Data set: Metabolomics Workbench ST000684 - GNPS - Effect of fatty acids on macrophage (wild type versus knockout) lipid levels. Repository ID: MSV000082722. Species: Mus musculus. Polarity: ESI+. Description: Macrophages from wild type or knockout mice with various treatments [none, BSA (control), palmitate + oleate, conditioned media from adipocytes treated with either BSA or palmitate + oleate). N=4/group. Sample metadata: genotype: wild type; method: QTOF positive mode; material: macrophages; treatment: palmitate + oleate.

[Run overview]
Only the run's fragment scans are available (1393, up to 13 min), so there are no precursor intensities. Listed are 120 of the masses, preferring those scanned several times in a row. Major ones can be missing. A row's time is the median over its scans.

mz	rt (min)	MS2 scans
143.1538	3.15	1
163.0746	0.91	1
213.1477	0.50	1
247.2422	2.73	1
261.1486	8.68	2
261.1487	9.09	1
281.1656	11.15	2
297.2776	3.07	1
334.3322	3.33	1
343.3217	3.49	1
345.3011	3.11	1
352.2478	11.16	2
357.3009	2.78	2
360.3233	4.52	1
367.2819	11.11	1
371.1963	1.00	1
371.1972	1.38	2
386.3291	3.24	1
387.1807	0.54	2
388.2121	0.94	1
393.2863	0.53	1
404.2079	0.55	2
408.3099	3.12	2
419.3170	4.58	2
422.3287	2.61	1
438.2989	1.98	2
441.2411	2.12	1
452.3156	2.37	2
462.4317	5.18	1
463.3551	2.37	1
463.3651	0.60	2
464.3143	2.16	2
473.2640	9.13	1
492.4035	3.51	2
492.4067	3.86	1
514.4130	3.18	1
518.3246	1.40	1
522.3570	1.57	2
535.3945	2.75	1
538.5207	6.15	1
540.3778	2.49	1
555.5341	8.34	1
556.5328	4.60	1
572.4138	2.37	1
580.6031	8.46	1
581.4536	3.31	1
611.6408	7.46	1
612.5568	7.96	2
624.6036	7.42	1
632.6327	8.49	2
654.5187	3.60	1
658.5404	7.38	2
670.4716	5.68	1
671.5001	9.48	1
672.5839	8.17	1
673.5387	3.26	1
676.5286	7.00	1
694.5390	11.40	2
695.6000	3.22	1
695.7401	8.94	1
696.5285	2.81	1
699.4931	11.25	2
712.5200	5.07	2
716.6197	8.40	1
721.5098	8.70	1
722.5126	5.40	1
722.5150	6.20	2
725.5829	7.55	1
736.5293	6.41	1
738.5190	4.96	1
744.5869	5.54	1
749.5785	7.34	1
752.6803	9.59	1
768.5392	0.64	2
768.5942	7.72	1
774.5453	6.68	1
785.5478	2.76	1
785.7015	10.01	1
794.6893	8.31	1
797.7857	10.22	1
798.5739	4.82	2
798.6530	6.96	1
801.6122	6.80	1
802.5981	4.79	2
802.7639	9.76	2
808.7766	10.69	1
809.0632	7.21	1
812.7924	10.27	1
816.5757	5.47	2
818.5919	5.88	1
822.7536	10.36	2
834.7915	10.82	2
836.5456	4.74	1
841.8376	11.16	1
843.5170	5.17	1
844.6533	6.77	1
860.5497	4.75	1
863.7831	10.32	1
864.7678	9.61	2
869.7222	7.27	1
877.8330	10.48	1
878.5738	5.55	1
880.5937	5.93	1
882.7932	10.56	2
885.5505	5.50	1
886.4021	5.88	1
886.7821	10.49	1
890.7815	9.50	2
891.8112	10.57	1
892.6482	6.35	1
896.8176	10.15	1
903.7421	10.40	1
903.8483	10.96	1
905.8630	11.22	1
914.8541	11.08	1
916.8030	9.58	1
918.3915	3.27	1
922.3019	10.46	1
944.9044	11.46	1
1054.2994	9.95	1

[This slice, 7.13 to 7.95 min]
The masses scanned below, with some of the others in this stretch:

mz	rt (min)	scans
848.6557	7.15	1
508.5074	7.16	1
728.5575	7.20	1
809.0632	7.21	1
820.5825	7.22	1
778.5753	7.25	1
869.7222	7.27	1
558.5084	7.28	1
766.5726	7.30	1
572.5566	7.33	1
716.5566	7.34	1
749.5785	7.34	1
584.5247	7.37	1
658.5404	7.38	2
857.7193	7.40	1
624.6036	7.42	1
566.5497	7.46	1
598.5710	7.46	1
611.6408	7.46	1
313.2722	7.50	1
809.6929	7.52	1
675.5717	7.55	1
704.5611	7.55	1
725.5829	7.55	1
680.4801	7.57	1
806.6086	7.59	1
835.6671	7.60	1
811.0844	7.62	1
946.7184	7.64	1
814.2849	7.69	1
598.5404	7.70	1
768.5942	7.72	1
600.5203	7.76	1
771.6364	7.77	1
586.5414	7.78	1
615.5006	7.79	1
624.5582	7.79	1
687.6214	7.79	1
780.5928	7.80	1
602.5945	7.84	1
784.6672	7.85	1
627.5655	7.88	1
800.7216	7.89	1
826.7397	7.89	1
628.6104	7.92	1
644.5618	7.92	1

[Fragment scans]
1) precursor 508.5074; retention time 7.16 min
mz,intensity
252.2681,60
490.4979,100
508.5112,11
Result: C33H66NO2+; most likely C33H65NO2 as [M+H]+. No structure assigned. A better scan would help confirm this. Estimated probability 0.76.
Fragment ions:
252.2681 C17H34N+
490.4979 C33H64NO+ (loss of H2O)
508.5112 C33H66NO2+ precursor
Chance of each structure for C33H65NO2 [M+H]+:
0.36 N-[(E,2R)-2-hydroxyheptadec-3-enyl]hexadecanamide, CCCCCCCCCCCCCC=CC(O)CNC(=O)CCCCCCCCCCCCCCC
0.64 other

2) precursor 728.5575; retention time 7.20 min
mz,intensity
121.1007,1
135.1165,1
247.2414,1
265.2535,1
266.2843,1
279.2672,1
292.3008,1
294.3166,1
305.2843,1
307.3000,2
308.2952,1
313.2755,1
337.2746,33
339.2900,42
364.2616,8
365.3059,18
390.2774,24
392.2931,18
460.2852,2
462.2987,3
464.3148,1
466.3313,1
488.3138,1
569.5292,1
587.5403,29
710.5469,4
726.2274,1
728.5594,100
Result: C41H79NO7P+; most likely C41H78NO7P as [M+H]+. No structure assigned. Estimated probability 0.99. Class: Glycerophospholipids.
Fragment ions:
337.2746 C21H37O3+
339.2900 C21H39O3+
365.3059 C23H41O3+
460.2852 C23H43NO6P+
462.2987 C23H45NO6P+
587.5403 C39H71O3+
710.5469 C41H77NO6P+ (loss of H2O)
728.5594 C41H79NO7P+ precursor

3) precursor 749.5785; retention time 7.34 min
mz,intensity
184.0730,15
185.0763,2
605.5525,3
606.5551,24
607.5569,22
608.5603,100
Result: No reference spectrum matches. Ranked ion formulas (unconfirmed): C40H82N2O8P+ 0.13. Losses from the precursor: C2H8NO4P to 608.5603.

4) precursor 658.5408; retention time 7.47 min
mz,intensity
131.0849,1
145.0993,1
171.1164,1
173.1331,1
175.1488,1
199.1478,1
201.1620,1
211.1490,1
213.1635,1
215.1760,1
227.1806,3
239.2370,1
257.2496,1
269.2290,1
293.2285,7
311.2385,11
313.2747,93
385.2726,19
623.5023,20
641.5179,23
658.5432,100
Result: Lipid: DG 16:0_22:6 (C41H68O5, [M+NH4]+).
Fragment ions:
311.2385 C22H31O+
313.2747 C19H37O3+
385.2726 C25H37O3+
623.5023 C41H67O4+ (loss of H2O + NH3)
641.5179 C41H69O5+ (loss of NH3)
658.5432 C41H72NO5+ precursor

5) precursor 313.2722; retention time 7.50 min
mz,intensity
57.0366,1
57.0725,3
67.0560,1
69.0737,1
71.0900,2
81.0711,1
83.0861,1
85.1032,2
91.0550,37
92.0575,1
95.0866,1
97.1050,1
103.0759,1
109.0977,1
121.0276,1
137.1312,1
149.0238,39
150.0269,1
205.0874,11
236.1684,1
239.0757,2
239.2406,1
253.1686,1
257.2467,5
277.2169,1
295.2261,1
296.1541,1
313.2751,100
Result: The ion is C19H37O3+. May be an in-source fragment.

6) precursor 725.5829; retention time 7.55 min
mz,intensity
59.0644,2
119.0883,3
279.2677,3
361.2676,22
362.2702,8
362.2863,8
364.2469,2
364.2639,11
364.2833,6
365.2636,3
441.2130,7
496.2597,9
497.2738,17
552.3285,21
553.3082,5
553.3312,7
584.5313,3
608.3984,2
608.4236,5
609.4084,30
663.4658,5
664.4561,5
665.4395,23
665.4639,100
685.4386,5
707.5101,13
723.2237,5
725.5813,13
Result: The ion is C45H77N2O5+. This ion alone may not settle the call. Some main peaks are unassigned, so the spectrum may be mixed.

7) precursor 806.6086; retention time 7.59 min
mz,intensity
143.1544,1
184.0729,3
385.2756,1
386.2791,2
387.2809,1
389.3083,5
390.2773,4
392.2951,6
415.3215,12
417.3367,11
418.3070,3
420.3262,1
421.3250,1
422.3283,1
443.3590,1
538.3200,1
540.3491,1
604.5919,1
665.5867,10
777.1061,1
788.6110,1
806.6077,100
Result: Ion formula probably C47H85NO7P+. A better scan would help confirm this. Estimated probability 0.79.
Fragment ions:
184.0729 C5H15NO4P+
385.2756 C25H37O3+
386.2791 C25H38O3+•
389.3083 C28H39N+•
415.3215 C27H43O3+
417.3367 C27H45O3+
418.3070 C22H45NO4P+
422.3283 C25H44NO4+
665.5867 C45H77O3+
806.6077 C47H85NO7P+ precursor

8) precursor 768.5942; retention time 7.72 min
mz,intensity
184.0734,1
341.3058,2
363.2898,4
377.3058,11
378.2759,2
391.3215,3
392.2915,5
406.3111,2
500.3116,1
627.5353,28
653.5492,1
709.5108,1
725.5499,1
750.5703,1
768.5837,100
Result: Ion formula probably C44H83NO7P+. A better scan would help confirm this. Estimated probability 0.65.
Fragment ions:
184.0734 C5H15NO4P+
341.3058 C21H41O3+
363.2898 C23H39O3+
377.3058 C24H41O3+
378.2759 C19H41NO4P+
391.3215 C25H43O3+
392.2915 C20H43NO4P+
406.3111 C28H40NO+
627.5353 C41H71O4+
768.5837 C44H83NO7P+ precursor

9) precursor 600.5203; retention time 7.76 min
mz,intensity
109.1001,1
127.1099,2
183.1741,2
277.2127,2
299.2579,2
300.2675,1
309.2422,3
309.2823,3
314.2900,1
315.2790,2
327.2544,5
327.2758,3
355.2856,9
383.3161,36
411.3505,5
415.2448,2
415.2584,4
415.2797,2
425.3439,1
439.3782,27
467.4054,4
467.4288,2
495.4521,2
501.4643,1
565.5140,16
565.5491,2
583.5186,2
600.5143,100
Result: [M+NH4]+ of TG 32:0, C35H66O6 (rule-based lipid annotation). Sum composition; the individual chains are not resolved.
Fragment ions:
183.1741 C12H23O+
299.2579 C18H35O3+
309.2422 C19H33O3+
327.2544 C19H35O4+
355.2856 C21H39O4+
383.3161 C23H43O4+
439.3782 C27H51O4+
600.5143 C35H70NO6+ precursor

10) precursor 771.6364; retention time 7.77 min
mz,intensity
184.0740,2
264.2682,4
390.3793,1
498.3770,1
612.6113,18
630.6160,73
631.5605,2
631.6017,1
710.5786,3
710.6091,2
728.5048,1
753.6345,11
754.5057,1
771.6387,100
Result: C44H88N2O6P+; most likely C44H87N2O6P as [M+H]+. No structure assigned. Estimated probability 0.99. Class: Organic phosphoric acids and derivatives.
Fragment ions:
264.2682 C18H34N+
612.6113 C42H78NO+
630.6160 C42H80NO2+
771.6387 C44H88N2O6P+ precursor

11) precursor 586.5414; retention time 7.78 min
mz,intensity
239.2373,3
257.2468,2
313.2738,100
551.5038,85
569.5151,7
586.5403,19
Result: The fragments point to diacylglycerol: DG 16:0_16:0, C35H68O5, [M+NH4]+.
Fragment ions:
313.2738 C19H37O3+
551.5038 C35H67O4+ (loss of H2O + NH3)
569.5151 C35H69O5+ (loss of NH3)
586.5403 C35H72NO5+ precursor

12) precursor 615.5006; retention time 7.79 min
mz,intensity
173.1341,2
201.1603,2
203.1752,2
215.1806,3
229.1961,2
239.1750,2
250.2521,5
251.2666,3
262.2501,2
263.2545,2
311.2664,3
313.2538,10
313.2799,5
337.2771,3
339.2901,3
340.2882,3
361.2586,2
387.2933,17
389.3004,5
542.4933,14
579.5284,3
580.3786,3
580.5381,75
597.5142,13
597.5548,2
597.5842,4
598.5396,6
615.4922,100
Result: Ion formula probably C39H67O5+.

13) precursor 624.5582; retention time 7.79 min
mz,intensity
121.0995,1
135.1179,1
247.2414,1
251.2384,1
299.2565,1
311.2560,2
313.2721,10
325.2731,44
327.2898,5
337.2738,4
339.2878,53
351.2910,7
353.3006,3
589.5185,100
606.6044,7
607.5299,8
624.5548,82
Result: Fragments are those of a diacylglycerol. Mass fits DG 17:1_18:1, C38H70O5, as [M+NH4]+.
Fragment ions:
313.2721 C19H37O3+
325.2731 C20H37O3+
327.2898 C20H39O3+
337.2738 C21H37O3+
339.2878 C21H39O3+
351.2910 C22H39O3+
589.5185 C38H69O4+ (loss of H2O + NH3)
607.5299 C38H71O5+ (loss of NH3)
624.5548 C38H74NO5+ precursor

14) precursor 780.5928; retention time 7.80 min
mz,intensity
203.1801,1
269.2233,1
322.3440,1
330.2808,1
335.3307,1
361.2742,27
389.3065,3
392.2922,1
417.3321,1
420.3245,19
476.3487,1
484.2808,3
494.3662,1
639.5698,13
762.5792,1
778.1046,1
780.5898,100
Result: C45H83NO7P+; most likely C45H82NO7P as [M+H]+. No structure assigned. Estimated probability 0.99. Class: Glycerophospholipids.
Fragment ions:
203.1801 C15H23+
335.3307 C23H43O+
361.2742 C23H37O3+
389.3065 C25H41O3+
484.2808 C25H43NO6P+
639.5698 C43H75O3+
780.5898 C45H83NO7P+ precursor

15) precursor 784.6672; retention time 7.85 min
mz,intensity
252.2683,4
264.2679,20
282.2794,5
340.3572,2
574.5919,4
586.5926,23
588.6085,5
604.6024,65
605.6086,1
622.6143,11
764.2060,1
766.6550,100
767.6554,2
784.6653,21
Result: C46H90NO8+; most likely C46H89NO8 as [M+H]+. No structure assigned. Estimated probability 1.00. Class: Sphingolipids.
Fragment ions:
264.2679 C18H34N+
282.2794 C18H36NO+
574.5919 C39H76NO+
586.5926 C40H76NO+
588.6085 C40H78NO+
604.6024 C40H78NO2+
622.6143 C40H80NO3+
766.6550 C46H88NO7+ (loss of H2O)
784.6653 C46H90NO8+ precursor

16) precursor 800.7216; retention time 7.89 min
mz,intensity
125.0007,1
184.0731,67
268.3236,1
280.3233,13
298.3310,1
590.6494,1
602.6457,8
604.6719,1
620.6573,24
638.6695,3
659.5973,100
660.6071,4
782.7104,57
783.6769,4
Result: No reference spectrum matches. No formula scored well. Losses from the precursor: H2O to 782.7104, C6H12O6 to 620.6573.

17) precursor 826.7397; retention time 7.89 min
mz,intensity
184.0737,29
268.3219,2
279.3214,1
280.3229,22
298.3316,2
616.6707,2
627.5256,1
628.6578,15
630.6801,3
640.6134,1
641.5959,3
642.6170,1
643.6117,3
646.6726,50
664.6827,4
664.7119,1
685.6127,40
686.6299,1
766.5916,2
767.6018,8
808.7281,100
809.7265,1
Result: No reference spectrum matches. No formula scored well. Losses from the precursor: H2O to 808.7281, C6H12O6 to 646.6726.

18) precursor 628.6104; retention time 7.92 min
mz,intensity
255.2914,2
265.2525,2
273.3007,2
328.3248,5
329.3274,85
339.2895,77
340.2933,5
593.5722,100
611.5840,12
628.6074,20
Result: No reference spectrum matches. No formula scored well. Losses from the precursor: NH3 to 611.5840, H2O + NH3 to 593.5722.

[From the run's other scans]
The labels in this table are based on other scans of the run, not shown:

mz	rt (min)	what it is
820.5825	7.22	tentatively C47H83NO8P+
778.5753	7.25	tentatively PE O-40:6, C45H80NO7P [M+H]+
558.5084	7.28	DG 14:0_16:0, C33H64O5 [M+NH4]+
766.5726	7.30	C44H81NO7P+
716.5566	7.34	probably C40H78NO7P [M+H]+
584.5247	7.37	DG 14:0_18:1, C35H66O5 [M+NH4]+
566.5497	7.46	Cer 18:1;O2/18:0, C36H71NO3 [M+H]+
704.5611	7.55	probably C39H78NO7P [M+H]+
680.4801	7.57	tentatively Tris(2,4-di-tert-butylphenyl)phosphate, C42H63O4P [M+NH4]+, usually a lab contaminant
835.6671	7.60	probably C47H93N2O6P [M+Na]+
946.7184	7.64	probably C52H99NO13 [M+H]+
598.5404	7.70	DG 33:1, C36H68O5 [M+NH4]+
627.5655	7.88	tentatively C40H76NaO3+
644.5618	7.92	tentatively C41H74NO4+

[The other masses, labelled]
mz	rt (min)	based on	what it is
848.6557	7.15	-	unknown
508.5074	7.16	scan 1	probably C33H65NO2 [M+H]+
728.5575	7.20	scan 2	probably C41H78NO7P [M+H]+
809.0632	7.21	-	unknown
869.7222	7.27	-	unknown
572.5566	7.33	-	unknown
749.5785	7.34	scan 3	unknown
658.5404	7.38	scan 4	DG 16:0_22:6, C41H68O5 [M+NH4]+
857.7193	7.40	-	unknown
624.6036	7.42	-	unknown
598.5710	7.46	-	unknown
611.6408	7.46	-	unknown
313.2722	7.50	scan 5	probably C19H37O3+
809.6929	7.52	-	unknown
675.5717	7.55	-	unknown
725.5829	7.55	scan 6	probably C45H77N2O5+ (the spectrum may be mixed)
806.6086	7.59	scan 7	tentatively C47H85NO7P+
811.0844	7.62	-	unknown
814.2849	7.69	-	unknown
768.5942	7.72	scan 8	tentatively C44H83NO7P+
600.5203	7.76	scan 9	TG 32:0, C35H66O6 [M+NH4]+
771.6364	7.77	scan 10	probably C44H87N2O6P [M+H]+
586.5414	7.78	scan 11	DG 16:0_16:0, C35H68O5 [M+NH4]+
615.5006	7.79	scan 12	tentatively C39H67O5+
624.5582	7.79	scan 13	DG 17:1_18:1, C38H70O5 [M+NH4]+
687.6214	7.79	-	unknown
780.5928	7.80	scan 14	probably C45H82NO7P [M+H]+
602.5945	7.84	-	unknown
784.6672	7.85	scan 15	probably C46H89NO8 [M+H]+
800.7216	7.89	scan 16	unknown
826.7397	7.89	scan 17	unknown
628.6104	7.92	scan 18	unknown